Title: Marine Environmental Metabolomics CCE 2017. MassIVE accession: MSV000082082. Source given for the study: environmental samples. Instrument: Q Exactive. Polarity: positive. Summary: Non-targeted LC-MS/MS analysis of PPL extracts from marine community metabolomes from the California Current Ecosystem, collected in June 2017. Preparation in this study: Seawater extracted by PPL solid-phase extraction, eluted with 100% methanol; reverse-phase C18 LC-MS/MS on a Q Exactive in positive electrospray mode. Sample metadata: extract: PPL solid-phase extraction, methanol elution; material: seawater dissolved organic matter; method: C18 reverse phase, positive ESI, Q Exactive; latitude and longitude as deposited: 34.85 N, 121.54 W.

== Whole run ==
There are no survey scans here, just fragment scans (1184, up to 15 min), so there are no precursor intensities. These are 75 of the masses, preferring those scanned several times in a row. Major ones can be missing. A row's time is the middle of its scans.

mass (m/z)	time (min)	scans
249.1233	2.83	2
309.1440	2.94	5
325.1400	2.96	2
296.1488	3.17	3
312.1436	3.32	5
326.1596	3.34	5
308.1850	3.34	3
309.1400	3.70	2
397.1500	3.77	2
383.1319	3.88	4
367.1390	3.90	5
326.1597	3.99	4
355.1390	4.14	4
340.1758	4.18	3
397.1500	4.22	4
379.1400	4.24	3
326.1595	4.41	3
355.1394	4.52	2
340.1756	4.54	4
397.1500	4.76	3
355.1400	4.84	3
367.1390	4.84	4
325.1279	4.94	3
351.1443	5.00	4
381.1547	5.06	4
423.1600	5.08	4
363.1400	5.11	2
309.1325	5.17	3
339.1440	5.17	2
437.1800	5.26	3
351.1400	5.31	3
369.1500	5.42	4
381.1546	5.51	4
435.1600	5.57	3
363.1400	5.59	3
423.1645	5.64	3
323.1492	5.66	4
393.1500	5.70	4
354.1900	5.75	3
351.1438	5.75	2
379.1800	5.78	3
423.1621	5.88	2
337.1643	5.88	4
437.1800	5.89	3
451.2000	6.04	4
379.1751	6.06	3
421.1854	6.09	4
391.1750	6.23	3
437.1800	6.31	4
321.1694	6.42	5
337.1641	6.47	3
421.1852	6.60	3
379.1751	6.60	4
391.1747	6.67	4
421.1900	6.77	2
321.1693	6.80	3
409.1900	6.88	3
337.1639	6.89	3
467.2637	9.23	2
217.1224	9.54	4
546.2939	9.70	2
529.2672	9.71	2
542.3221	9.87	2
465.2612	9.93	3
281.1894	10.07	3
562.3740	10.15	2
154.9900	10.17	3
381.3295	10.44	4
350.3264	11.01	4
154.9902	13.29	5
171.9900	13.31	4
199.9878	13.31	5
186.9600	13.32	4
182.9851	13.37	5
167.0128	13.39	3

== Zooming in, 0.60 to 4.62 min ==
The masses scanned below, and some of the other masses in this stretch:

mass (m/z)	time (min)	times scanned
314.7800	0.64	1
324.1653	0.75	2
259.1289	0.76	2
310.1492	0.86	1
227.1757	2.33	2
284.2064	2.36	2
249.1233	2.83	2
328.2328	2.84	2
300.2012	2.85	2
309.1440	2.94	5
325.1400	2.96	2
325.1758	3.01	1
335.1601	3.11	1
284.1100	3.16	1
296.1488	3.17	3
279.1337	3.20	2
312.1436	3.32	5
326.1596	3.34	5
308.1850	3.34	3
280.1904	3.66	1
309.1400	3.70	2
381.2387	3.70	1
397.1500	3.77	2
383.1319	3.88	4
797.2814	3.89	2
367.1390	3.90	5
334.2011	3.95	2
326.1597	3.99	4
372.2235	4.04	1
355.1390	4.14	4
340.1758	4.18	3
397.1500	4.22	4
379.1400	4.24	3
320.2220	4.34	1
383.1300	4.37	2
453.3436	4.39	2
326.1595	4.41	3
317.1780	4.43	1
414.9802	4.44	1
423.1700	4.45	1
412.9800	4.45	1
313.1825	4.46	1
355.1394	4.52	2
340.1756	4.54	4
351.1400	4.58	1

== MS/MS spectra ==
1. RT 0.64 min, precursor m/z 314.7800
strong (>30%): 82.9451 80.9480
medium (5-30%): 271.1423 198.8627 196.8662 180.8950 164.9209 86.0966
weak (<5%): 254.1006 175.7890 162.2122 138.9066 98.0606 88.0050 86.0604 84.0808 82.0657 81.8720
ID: Likely inorganic or metal-containing ion.

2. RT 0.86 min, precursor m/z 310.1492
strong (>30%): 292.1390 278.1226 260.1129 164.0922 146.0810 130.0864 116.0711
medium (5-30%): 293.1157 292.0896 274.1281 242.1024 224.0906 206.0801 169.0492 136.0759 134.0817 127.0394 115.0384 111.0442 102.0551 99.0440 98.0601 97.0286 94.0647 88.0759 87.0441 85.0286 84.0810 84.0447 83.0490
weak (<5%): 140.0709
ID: The ion is C12H24NO8+.
Annotated peaks: 83.0490 C5H7O+; 84.0447 C4H6NO+; 84.0810 C5H10N+; 85.0286 C4H5O2+; 87.0441 C4H7O2+; 88.0759 C4H10NO+; 94.0647 C6H8N+; 97.0286 C5H5O2+; 98.0601 C5H8NO+; 99.0440 C5H7O2+; 102.0551 C4H8NO2+; 111.0442 C6H7O2+; 115.0384 C5H7O3+; 116.0711 C5H10NO2+; 127.0394 C6H7O3+; 130.0864 C6H12NO2+; 134.0817 C5H12NO3+; 136.0759 C8H10NO+; 140.0709 C7H10NO2+; 146.0810 C6H12NO3+; 164.0922 C6H14NO4+; 169.0492 C8H9O4+; 242.1024 C11H16NO5+; 260.1129 C11H18NO6+; 274.1281 C12H20NO6+ (2 H2O lost); 292.1390 C12H22NO7+ (H2O lost)

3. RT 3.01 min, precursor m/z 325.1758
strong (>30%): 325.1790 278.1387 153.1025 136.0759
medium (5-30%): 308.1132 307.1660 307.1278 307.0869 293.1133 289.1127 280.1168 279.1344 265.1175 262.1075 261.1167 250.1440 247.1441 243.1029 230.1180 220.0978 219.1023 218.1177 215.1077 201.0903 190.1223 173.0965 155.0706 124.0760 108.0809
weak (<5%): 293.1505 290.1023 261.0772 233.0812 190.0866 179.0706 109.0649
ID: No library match. Ranked ion formulas (unconfirmed): C16H25N2O5+ 0.89. Top candidate: [M+H]+ of C16H24N2O5. Under C16H25N2O5+: fragments: 307.1660 C16H23N2O4+, 293.1505 C15H21N2O4+, 279.1344 C14H19N2O4+, 278.1387 C15H20NO4+, 265.1175 C13H17N2O4+, 262.1075 C14H16NO4+, 250.1440 C14H20NO3+, 247.1441 C14H19N2O2+, 233.0812 C13H13O4+, 230.1180 C14H16NO2+, 220.0978 C12H14NO3+, 219.1023 C13H15O3+, 218.1177 C13H16NO2+, 215.1077 C14H15O2+, 201.0903 C13H13O2+, 190.1223 C12H16NO+, 190.0866 C11H12NO2+, 179.0706 C10H11O3+, 173.0965 C12H13O+, 155.0706 C8H11O3+, 153.1025 C8H13N2O+, 136.0759 C8H10NO+, 124.0760 C7H10NO+, 109.0649 C7H9O+, 108.0809 C7H10N+. Losses from the precursor: H2O to 307.1660, C2H6O to 279.1344, C2H5NO2 to 250.1440.

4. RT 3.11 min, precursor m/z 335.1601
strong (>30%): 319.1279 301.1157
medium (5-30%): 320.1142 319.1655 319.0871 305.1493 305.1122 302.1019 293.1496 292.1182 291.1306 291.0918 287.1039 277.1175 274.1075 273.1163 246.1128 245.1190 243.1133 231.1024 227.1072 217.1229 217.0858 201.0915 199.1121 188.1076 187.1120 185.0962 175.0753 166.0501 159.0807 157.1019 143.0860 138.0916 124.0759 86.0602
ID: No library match. No confident formula. Losses from the precursor: CH2O to 305.1493, C2H2O to 293.1496. Small ions: 143.0860 C11H11+, 138.0916 C8H12NO+, 124.0759 C7H10NO+, 86.0602 C4H8NO+.

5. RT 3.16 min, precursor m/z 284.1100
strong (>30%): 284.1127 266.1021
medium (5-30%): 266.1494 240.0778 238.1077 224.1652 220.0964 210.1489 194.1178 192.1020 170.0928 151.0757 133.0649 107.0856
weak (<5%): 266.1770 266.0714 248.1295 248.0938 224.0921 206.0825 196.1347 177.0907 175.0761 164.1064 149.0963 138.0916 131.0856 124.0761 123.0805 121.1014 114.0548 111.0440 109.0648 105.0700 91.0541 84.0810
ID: Ion formula probably C13H18NO6+.
Annotated peaks: 107.0856 C8H11+; 131.0856 C10H11+; 133.0649 C9H9O+; 151.0757 C9H11O2+; 192.1020 C11H14NO2+ (C2H4O4 lost); 194.1178 C11H16NO2+ (C2H2O4 lost); 220.0964 C12H14NO3+ (CH2O2 + H2O lost); 224.0921 C11H14NO4+ (C2H4O2 lost); 238.1077 C12H16NO4+ (CH2O2 lost); 266.1021 C13H16NO5+ (H2O lost); 284.1127 C13H18NO6+ (precursor)

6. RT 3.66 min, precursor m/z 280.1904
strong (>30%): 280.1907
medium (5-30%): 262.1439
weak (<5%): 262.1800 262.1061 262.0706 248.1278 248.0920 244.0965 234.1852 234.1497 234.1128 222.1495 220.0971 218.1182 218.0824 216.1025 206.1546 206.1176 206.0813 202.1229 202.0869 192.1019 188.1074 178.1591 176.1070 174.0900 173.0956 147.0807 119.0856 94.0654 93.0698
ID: Ion formula probably C16H26NO3+.

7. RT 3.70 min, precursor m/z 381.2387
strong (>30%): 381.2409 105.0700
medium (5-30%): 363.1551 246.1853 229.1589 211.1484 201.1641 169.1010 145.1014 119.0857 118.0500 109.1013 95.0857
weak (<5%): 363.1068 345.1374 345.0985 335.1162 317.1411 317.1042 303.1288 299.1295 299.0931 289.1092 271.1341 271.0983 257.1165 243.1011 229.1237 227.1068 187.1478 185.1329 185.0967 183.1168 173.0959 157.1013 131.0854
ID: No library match. Ranked ion formulas (unconfirmed): C20H33N2O5+ 0.20. Small ions: 169.1010 C13H13+, 131.0854 C10H11+, 119.0857 C9H11+, 118.0500 C4H8NO3+, 109.1013 C8H13+, 105.0700 C8H9+, 95.0857 C7H11+.

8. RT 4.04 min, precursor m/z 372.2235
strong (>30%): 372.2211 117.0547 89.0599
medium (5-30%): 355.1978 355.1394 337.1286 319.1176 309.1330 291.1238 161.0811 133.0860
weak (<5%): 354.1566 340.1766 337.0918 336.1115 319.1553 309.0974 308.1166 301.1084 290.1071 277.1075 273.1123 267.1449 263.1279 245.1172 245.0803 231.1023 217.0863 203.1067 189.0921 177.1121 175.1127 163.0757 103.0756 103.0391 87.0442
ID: Tentatively COC(=O)COCCOCCOCCOCCOCCOCCO or a related isomer (C15H30O9, [M+NH4]+). Class: Carboxylic acids and derivatives.
Ranked candidates for C15H30O9 [M+NH4]+: 17% COC(=O)COCCOCCOCCOCCOCCOCCO; 4% O=C(O)CCOCCOCCOCCOCCOCCOCCO; 79% something else
Annotated peaks: 89.0599 C4H9O2+; 117.0547 C5H9O3+; 133.0860 C6H13O3+; 161.0811 C7H13O4+; 177.1121 C8H17O4+; 355.1978 C15H31O9+ (NH3 lost); 372.2211 C15H34NO9+ (precursor)

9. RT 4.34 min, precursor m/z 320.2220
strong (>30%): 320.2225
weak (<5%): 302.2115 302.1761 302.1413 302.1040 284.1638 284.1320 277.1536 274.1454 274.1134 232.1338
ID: Ion formula probably C19H30NO3+.

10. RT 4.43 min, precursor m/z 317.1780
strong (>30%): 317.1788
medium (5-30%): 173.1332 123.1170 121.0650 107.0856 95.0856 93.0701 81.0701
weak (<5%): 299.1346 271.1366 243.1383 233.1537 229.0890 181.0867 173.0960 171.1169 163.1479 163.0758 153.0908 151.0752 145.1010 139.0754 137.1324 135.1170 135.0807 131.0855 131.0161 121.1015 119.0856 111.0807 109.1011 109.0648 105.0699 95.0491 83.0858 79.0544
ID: Ion formula probably C16H29O4S+. Another ion of the same compound would help confirm this.
Annotated peaks: 79.0544 C6H7+; 81.0701 C6H9+; 83.0858 C6H11+; 93.0701 C7H9+; 95.0491 C6H7O+; 95.0856 C7H11+; 105.0699 C8H9+; 107.0856 C8H11+; 109.0648 C7H9O+; 109.1011 C8H13+; 111.0807 C7H11O+; 119.0856 C9H11+; 121.0650 C8H9O+; 121.1015 C9H13+; 123.1170 C9H15+; 131.0161 C5H7O2S+; 131.0855 C10H11+; 135.0807 C9H11O+; 135.1170 C10H15+; 137.1324 C10H17+; 139.0754 C8H11O2+; 151.0752 C9H11O2+; 153.0908 C9H13O2+; 163.0758 C10H11O2+; 163.1479 C12H19+; 171.1169 C13H15+; 173.0960 C12H13O+; 173.1332 C13H17+; 181.0867 C10H13O3+; 229.0890 C11H17O3S+ (C5H12O lost); 233.1537 C15H21O2+; 271.1366 C14H23O3S+ (C2H6O lost); 317.1788 C16H29O4S+ (precursor)

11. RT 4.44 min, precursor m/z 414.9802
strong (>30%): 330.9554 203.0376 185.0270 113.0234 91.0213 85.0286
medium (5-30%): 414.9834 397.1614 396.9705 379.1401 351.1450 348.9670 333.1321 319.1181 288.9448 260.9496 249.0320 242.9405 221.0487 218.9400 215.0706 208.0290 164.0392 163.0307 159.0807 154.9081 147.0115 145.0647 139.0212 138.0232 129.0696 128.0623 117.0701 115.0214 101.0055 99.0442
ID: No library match. Ranked ion formulas (unconfirmed): C15H13O8P2S+ 0.55. Top candidate: [M+H]+ of C15H12O8P2S. Under C15H13O8P2S+: fragments: 396.9705 C15H11O7P2S+, 249.0320 C12H10O4P+, 215.0706 C13H11O3+, 185.0270 C8H9O3S+, 159.0807 C11H11O+, 145.0647 C10H9O+, 139.0212 C7H7OS+, 129.0696 C10H9+, 117.0701 C9H9+, 115.0214 C5H7OS+, 113.0234 C5H5O3+, 101.0055 C4H5OS+, 99.0442 C5H7O2+, 91.0213 C3H7OS+, 85.0286 C4H5O2+. Losses from the precursor: H2O to 396.9705.

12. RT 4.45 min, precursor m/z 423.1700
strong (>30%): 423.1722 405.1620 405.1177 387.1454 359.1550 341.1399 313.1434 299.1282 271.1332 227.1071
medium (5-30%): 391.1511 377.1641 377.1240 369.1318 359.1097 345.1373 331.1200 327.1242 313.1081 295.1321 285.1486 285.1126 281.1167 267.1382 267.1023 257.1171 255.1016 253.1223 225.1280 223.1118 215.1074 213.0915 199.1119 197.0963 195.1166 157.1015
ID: Likely metal adduct ion.

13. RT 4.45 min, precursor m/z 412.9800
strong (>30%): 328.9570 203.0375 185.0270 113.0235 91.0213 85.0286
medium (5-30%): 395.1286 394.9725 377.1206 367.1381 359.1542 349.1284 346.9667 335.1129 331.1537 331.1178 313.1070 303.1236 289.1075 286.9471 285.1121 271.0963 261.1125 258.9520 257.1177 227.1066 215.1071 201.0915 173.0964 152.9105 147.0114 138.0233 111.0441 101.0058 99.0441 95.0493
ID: Likely metal adduct ion.

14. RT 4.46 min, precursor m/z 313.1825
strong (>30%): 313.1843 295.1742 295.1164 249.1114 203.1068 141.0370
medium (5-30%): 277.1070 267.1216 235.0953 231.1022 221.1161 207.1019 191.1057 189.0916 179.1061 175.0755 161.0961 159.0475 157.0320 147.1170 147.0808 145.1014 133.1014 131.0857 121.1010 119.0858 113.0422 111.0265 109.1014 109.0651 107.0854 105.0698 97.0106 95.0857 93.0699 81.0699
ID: Ion formula probably C17H29O3S+. A better scan would help confirm this.
Annotated peaks: 81.0699 C6H9+; 93.0699 C7H9+; 95.0857 C7H11+; 97.0106 C5H5S+; 105.0698 C8H9+; 107.0854 C8H11+; 109.0651 C7H9O+; 109.1014 C8H13+; 111.0265 C6H7S+; 113.0422 C6H9S+; 119.0858 C9H11+; 121.1010 C9H13+; 131.0857 C10H11+; 133.1014 C10H13+; 141.0370 C7H9OS+; 147.0808 C10H11O+; 147.1170 C11H15+; 157.0320 C7H9O2S+; 159.0475 C7H11O2S+; 161.0961 C11H13O+; 179.1061 C11H15O2+; 207.1019 C12H15O3+; 313.1843 C17H29O3S+ (precursor)

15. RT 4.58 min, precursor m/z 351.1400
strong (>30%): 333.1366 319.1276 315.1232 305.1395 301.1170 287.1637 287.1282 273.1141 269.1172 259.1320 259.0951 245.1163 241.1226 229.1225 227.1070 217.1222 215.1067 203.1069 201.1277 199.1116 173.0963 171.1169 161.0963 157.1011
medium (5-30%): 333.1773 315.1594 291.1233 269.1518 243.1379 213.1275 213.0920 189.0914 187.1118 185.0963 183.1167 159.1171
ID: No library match. No confident formula. Small ions: 171.1169 C13H15+, 159.1171 C12H15+.

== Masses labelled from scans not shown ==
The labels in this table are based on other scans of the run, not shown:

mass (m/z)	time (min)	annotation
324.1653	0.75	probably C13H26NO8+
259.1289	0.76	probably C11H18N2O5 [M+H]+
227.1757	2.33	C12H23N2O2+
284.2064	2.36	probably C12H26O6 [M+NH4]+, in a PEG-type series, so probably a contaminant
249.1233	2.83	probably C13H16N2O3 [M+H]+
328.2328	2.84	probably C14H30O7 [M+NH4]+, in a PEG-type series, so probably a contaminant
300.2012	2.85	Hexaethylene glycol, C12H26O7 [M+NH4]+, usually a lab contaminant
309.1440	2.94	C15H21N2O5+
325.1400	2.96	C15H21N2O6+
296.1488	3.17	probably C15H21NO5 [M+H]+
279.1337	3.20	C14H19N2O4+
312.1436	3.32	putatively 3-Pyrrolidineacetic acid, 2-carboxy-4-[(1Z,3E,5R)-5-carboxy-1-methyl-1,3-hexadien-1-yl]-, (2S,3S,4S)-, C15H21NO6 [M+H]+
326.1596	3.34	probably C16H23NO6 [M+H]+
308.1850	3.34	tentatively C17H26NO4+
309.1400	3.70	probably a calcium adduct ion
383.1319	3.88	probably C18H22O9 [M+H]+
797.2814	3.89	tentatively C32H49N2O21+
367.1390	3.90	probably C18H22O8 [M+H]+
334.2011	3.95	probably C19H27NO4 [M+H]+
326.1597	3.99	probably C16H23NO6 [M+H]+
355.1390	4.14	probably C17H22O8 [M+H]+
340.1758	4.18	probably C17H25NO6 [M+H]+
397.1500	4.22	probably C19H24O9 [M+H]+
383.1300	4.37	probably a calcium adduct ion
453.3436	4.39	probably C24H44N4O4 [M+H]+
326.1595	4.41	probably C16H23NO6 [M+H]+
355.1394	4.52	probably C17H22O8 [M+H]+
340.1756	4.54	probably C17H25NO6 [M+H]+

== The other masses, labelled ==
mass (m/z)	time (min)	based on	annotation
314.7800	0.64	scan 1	probably an inorganic or metal-containing ion
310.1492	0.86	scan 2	C12H24NO8+
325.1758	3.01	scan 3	unassigned
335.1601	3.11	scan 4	unassigned
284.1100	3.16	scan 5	tentatively C13H18NO6+
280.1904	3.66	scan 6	tentatively C16H26NO3+
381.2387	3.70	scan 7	unassigned
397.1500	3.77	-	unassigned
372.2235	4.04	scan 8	tentatively COC(=O)COCCOCCOCCOCCOCCOCCO or an isomer, C15H30O9 [M+NH4]+, usually a lab contaminant
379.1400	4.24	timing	probably [M+H-H2O]+ of the molecule that gives 397.1500 (C19H24O9)
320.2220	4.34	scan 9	tentatively C19H30NO3+
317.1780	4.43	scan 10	tentatively C16H29O4S+
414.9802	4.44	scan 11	unassigned
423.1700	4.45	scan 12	probably a metal adduct ion
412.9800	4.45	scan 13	probably a metal adduct ion
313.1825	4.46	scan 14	tentatively C17H29O3S+
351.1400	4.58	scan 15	unassigned

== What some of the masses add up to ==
- At 4.22 min, 2 masses probably come from one molecule, C19H24O9: 397.1500 [M+H]+ and 379.1400 [M+H-H2O]+.